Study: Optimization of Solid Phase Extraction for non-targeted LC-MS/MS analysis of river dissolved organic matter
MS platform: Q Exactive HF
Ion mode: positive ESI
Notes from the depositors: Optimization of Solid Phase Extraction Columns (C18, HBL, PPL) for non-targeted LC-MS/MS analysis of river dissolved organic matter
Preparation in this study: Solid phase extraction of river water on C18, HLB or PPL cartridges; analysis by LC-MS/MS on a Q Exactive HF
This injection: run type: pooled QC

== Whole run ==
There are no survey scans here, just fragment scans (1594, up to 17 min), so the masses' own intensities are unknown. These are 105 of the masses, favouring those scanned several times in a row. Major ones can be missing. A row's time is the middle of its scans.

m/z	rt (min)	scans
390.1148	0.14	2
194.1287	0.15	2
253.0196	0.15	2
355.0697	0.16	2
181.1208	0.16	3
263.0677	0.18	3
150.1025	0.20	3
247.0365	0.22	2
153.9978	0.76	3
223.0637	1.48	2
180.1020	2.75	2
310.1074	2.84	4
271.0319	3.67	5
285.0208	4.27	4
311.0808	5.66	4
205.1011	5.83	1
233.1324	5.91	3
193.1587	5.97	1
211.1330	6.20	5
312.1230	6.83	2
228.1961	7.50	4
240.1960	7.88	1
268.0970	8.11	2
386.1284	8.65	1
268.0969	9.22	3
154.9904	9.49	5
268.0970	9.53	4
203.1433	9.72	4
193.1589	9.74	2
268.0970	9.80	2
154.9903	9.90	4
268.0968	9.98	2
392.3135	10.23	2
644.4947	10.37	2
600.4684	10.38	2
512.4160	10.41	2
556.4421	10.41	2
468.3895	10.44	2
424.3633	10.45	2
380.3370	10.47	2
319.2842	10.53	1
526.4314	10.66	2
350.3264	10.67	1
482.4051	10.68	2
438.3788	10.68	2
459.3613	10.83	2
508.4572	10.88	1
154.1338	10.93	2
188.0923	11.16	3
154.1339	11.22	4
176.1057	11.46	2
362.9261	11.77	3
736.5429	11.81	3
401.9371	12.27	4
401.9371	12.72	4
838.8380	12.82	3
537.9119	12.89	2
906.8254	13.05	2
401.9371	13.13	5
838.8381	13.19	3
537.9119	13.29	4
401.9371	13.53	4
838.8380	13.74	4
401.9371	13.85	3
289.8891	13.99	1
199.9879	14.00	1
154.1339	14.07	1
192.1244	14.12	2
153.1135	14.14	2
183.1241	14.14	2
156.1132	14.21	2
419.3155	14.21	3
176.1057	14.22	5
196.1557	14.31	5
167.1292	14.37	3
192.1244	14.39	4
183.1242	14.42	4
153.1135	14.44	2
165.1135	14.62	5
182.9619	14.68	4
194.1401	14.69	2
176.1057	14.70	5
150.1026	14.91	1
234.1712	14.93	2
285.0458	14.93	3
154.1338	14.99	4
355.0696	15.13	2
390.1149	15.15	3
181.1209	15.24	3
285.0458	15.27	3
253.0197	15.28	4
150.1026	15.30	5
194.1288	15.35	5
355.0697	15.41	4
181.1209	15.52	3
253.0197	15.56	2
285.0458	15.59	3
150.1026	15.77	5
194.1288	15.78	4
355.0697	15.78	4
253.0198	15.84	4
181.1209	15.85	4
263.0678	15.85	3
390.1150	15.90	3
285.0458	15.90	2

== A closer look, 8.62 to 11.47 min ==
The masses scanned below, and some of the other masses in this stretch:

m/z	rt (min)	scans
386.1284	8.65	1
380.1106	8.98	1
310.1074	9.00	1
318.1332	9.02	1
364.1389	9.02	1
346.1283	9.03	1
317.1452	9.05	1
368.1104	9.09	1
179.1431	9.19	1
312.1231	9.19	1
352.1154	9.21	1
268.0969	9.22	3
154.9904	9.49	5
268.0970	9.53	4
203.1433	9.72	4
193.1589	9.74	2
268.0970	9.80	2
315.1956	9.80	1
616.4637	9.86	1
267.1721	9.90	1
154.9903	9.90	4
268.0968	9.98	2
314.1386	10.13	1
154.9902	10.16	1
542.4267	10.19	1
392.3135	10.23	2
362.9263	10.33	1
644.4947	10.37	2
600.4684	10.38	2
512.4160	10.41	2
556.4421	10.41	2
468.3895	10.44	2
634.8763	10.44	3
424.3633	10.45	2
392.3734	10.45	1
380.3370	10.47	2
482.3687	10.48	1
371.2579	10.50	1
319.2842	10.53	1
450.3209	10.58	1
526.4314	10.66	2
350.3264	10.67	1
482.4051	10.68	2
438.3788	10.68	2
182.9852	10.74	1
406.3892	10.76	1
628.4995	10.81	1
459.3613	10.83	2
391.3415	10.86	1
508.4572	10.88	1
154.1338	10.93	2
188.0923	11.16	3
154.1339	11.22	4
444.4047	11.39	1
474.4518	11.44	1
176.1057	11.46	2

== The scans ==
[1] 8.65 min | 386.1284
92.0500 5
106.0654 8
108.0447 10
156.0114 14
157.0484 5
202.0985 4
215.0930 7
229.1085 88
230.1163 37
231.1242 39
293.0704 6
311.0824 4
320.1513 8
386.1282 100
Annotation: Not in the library, but it fragments like Sulfapyrazole (Cc1cc(NS(=O)(=O)c2ccc(N)cc2)n(-c2ccccc2)n1) offset by +57.0215 = +C2H3NO. Likely C18H19N5O3S, observed as [M+H]+. The scaffold is a hypothesis.
Peaks: 92.0500: C6H6N+; 106.0654: C7H8N+; 108.0447: C6H6NO+; 156.0114: C6H6NO2S+; 202.0985: C11H12N3O+ (loss of C7H8N2O2S); 215.0930: C11H11N4O+ (loss of C7H9NO2S); 229.1085: C12H13N4O+ (loss of C6H7NO2S); 230.1163: C12H14N4O+•; 231.1242: C12H15N4O+ (loss of C6H5NO2S); 293.0704: C12H13N4O3S+ (loss of C6H7N); 386.1282: C18H20N5O3S+ (precursor)

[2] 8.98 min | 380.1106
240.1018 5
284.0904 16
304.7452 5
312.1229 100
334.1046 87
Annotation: Ion C19H19NNaO6+, likely [M+Na]+ of C19H19NO6; structure open. This ion alone may not settle the call. Estimated probability 0.77.
Peaks: 240.1018: C15H14NO2+ (loss of C4H5NaO4); 284.0904: C14H15NNaO4+ (loss of C5H4O2); 312.1229: C18H18NO4+ (loss of CHNaO2); 334.1046: C18H17NNaO4+ (loss of CH2O2)

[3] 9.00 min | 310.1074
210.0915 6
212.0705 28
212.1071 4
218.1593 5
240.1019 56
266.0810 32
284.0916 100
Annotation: Precursor ion composition C18H16NO4+; no structure assigned.
Peaks: 210.0915: C14H12NO+ (loss of C4H4O3); 212.0705: C13H10NO2+ (loss of C5H6O2); 212.1071: C14H14NO+ (loss of C4H2O3); 240.1019: C15H14NO2+ (loss of C3H2O2); 266.0810: C16H12NO3+ (loss of C2H4O); 284.0916: C16H14NO4+ (loss of C2H2)

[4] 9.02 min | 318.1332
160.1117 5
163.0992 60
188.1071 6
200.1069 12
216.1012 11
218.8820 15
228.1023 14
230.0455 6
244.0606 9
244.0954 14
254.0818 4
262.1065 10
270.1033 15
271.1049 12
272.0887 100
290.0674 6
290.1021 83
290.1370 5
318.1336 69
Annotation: Ion C17H20NO5+, likely [M+H]+ of C17H19NO5; structure open.

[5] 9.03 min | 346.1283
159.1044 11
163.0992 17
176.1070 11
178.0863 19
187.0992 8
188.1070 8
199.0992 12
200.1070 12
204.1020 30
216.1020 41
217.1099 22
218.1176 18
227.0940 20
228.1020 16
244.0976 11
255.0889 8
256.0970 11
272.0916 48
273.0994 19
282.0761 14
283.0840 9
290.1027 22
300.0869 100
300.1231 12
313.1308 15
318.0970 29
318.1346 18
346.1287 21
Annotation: Ion formula C18H20NO6+; adduct and structure open. Estimated probability 0.99.
Peaks: 159.1044: C11H13N+•; 163.0992: C10H13NO+•; 176.1070: C11H14NO+ (loss of C7H6O5); 178.0863: C10H12NO2+ (loss of C8H8O4); 188.1070: C12H14NO+ (loss of C6H6O5); 199.0992: C13H13NO+•; 200.1070: C13H14NO+ (loss of C5H6O5); 204.1020: C12H14NO2+ (loss of C6H6O4); 216.1020: C13H14NO2+ (loss of C5H6O4); 217.1099: C13H15NO2+•; 218.1176: C13H16NO2+ (loss of C5H4O4); 227.0940: C14H13NO2+•; 228.1020: C14H14NO2+ (loss of C4H6O4); 244.0976: C14H14NO3+ (loss of C4H6O3); 256.0970: C15H14NO3+ (loss of C3H6O3); 272.0916: C15H14NO4+ (loss of C3H6O2); 273.0994: C15H15NO4+•; 282.0761: C16H12NO4+; 290.1027: C15H16NO5+ (loss of C3H4O); 300.0869: C16H14NO5+ (loss of C2H6O); 300.1231: C17H18NO4+ (loss of CH2O2); 318.0970: C16H16NO6+ (loss of C2H4); 318.1346: C17H20NO5+ (loss of CO); 346.1287: C18H20NO6+ (precursor)

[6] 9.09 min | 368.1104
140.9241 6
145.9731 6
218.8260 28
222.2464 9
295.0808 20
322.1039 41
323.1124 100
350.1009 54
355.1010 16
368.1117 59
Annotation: Ion formula C18H19NNaO6+; adduct and structure open. This ion alone may not settle the call. Estimated probability 0.97.
Peaks: 145.9731: C3NO6+; 323.1124: C17H18NNaO4+•; 350.1009: C18H17NNaO5+ (loss of H2O); 368.1117: C18H19NNaO6+ (precursor)

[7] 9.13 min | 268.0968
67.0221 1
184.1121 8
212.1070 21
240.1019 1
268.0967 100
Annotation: Ion formula C16H14NO3+; adduct and structure open. Estimated probability 1.00. Likely class: Coumarins and derivatives.
Peaks: 184.1121: C13H14N+ (loss of C3O3); 212.1070: C14H14NO+ (loss of C2O2); 240.1019: C15H14NO2+ (loss of CO); 268.0967: C16H14NO3+ (precursor)

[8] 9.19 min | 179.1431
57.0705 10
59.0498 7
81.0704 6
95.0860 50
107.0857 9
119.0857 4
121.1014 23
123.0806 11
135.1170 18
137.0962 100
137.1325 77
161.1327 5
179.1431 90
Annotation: Ion C12H19O+, likely [M+H]+ of C12H18O; structure open. Estimated probability 0.74.
Peaks: 57.0705: C4H9+ (loss of C8H10O); 59.0498: C3H7O+ (loss of C9H12); 81.0704: C6H9+ (loss of C6H10O); 95.0860: C7H11+ (loss of C5H8O); 107.0857: C8H11+ (loss of C4H8O); 119.0857: C9H11+ (loss of C3H8O); 121.1014: C9H13+ (loss of C3H6O); 123.0806: C8H11O+ (loss of C4H8); 135.1170: C10H15+ (loss of C2H4O); 137.0962: C9H13O+ (loss of C3H6); 137.1325: C10H17+ (loss of C2H2O); 161.1327: C12H17+ (loss of H2O); 179.1431: C12H19O+ (precursor)

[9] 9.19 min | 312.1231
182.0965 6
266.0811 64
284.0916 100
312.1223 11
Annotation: Ion formula C18H18NO4+; adduct and structure open. Estimated probability 1.00.
Peaks: 182.0965: C13H12N+ (loss of C5H6O4); 266.0811: C16H12NO3+ (loss of C2H6O); 284.0916: C16H14NO4+ (loss of C2H4); 312.1223: C18H18NO4+ (precursor)

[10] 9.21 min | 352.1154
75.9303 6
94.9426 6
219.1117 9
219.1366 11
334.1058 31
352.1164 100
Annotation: Best ion formula, uncertain: C18H19NNaO5+. Estimated probability 0.79.
Peaks: 334.1058: C18H17NNaO4+ (loss of H2O); 352.1164: C18H19NNaO5+ (precursor)

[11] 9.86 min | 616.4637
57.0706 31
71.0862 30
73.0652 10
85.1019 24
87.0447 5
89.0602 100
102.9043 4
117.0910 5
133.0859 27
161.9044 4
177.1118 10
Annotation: Ion C30H66NO11+, likely [M+NH4]+ of C30H62O11; structure open. Estimated probability 0.97.
Ranked candidates for C30H62O11 [M+NH4]+: CCCCCCCCCCOCCOCCOCCOCCOCCOCCOCCOCCOCCOCCO, p=0.46; something else, p=0.54
Peaks: 57.0706: C4H9+; 71.0862: C5H11+; 73.0652: C4H9O+; 85.1019: C6H13+; 87.0447: C4H7O2+; 89.0602: C4H9O2+; 117.0910: C6H13O2+; 133.0859: C6H13O3+; 177.1118: C8H17O4+

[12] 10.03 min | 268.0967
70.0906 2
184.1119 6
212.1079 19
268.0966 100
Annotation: Ion formula C16H14NO3+; adduct and structure open. Estimated probability 0.92.
Peaks: 184.1119: C13H14N+ (loss of C3O3); 212.1079: C14H14NO+ (loss of C2O2); 268.0966: C16H14NO3+ (precursor)

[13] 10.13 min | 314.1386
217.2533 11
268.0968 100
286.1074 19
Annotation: [M+H]+ of C18H19NO4, probably Coumarin 314, CCOC(=O)c1cc2cc3c4c(c2oc1=O)CCCN4CCC3. Estimated probability 0.88. Likely class: Coumarins and derivatives.
Ranked candidates for C18H19NO4 [M+H]+: Coumarin 314, CCOC(=O)c1cc2cc3c4c(c2oc1=O)CCCN4CCC3, p=0.88; something else, p=0.12
Peaks: 268.0968: C16H14NO3+ (loss of C2H6O); 286.1074: C16H16NO4+ (loss of C2H4)

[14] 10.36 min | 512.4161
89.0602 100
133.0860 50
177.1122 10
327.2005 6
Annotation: Ion C26H58NO8+, likely [M+NH4]+ of C26H54O8; structure open. Estimated probability 0.93. Likely class: Organooxygen compounds.
Ranked candidates for C26H54O8 [M+NH4]+: Dodecylheptaglycol, CCCCCCCCCCCCOCCOCCOCCOCCOCCOCCOCCO, p=0.32; CCCCCCCCCCC(C)OCCOCCOCCOCCOCCOCCOCCO (in silico), p=0.04; something else, p=0.64
Peaks: 89.0602: C4H9O2+; 133.0860: C6H13O3+; 177.1122: C8H17O4+

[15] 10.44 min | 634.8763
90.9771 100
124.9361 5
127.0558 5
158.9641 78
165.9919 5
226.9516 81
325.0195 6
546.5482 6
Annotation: Reads as salt cluster ion. Estimated probability 0.80.

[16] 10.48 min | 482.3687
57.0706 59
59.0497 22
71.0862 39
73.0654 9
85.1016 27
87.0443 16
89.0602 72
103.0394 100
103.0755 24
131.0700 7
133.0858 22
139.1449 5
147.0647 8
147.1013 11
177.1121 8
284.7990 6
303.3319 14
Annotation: Ion C24H52NO8+, likely [M+NH4]+ of C24H48O8; structure open. Estimated probability 0.98.
Ranked candidates for C24H48O8 [M+NH4]+: 3,6,9,12,15,18-Hexaoxatriacontanoic acid, CCCCCCCCCCCCOCCOCCOCCOCCOCCOCC(=O)O, p=0.24; CCCCCCCCOCCOCCOCCOCCOCCOCC(=O)OC(C)(C)C, p=0.07; something else, p=0.69
Peaks: 57.0706: C4H9+; 59.0497: C3H7O+; 71.0862: C5H11+; 73.0654: C4H9O+; 85.1016: C6H13+; 87.0443: C4H7O2+; 89.0602: C4H9O2+; 103.0394: C4H7O3+; 103.0755: C5H11O2+; 131.0700: C6H11O3+; 133.0858: C6H13O3+; 147.0647: C6H11O4+; 147.1013: C7H15O3+; 177.1121: C8H17O4+

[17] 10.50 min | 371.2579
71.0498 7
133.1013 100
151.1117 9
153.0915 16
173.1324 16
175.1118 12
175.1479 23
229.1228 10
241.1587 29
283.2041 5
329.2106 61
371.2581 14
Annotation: Ion formula C24H35O3+; adduct and structure open. Estimated probability 0.95.
Peaks: 71.0498: C4H7O+; 133.1013: C10H13+; 151.1117: C10H15O+; 153.0915: C9H13O2+; 173.1324: C13H17+ (loss of C11H18O3); 175.1118: C12H15O+ (loss of C12H20O2); 175.1479: C13H19+ (loss of C11H16O3); 229.1228: C15H17O2+ (loss of C9H18O); 241.1587: C17H21O+ (loss of C7H14O2); 329.2106: C21H29O3+ (loss of C3H6); 371.2581: C24H35O3+ (precursor)

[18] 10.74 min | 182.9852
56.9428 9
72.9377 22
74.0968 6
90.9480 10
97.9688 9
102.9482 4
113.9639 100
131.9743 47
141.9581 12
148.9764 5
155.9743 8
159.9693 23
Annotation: Reads as inorganic or metal-containing ion. Estimated probability 0.80.

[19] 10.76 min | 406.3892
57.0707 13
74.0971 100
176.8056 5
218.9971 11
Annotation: Best ion formula, uncertain: C23H52NO4+. Estimated probability 0.59.
Peaks: 57.0707: C4H9+; 74.0971: C4H12N+

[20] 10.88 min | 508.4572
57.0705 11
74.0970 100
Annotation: Small ions: 74.0970 C4H12N+, 57.0705 C4H9+. Formula: undetermined. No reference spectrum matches.

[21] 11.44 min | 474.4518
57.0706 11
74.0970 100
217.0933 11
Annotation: Best ion formula, uncertain: C28H60NO4+. This scan alone may not settle the call. Estimated probability 0.80.
Peaks: 57.0706: C4H9+

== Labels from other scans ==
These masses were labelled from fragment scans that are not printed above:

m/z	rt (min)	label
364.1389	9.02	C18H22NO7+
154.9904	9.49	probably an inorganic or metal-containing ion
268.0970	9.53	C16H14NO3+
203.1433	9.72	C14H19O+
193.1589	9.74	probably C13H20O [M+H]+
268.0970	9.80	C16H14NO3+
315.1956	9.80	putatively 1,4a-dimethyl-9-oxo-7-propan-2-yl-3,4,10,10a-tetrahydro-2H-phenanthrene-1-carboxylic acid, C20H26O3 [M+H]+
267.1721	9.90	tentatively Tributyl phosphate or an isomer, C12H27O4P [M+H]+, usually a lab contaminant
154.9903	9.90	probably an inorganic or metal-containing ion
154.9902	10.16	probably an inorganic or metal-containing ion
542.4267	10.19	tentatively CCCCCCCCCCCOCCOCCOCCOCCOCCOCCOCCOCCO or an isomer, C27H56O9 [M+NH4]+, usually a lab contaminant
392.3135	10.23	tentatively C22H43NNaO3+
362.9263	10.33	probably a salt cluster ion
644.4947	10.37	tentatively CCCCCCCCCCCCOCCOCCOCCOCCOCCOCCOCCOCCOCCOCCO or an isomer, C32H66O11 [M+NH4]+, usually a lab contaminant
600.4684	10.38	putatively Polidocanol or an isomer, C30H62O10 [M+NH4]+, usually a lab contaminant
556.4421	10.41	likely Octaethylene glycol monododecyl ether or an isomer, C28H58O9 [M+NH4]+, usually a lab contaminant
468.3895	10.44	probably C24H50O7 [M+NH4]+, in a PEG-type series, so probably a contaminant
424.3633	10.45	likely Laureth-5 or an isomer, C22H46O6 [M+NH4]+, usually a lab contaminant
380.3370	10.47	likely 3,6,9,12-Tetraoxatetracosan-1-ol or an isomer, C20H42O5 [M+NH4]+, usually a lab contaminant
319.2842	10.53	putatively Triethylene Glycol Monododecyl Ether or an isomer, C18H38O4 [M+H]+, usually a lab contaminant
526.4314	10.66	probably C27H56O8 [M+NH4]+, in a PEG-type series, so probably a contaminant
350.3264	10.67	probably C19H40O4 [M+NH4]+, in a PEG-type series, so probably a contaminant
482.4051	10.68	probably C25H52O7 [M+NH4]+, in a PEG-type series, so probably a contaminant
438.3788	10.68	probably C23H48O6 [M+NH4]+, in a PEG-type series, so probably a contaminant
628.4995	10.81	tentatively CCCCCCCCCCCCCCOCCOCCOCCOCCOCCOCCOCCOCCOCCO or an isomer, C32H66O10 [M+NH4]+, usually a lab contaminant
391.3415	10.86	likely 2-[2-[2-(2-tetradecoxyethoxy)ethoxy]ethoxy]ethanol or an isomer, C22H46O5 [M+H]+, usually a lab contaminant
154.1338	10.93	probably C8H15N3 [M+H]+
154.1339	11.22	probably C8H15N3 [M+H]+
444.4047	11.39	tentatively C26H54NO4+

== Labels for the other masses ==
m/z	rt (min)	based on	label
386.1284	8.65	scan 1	probably C18H19N5O3S [M+H]+
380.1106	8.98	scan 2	probably C19H19NO6 [M+Na]+
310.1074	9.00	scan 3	C18H16NO4+
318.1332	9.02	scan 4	probably C17H19NO5 [M+H]+
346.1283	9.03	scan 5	C18H20NO6+
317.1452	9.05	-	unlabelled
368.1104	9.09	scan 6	probably C18H19NNaO6+
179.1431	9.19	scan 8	probably C12H18O [M+H]+
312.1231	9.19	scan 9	C18H18NO4+
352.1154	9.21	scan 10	tentatively C18H19NNaO5+
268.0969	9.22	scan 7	C16H14NO3+
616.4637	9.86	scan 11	probably C30H62O11 [M+NH4]+
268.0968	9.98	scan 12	C16H14NO3+
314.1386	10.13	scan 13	likely Coumarin 314, C18H19NO4 [M+H]+, usually a lab contaminant
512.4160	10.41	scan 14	probably C26H54O8 [M+NH4]+, in a PEG-type series, so probably a contaminant
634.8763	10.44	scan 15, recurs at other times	probably a salt cluster ion (perhaps background, or a peak's tail)
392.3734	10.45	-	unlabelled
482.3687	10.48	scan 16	probably C24H48O8 [M+NH4]+
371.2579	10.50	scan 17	C24H35O3+
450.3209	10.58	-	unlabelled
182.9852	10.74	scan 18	probably an inorganic or metal-containing ion
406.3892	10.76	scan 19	tentatively C23H52NO4+
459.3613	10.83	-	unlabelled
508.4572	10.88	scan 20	unlabelled
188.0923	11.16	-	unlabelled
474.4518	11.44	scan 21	tentatively C28H60NO4+
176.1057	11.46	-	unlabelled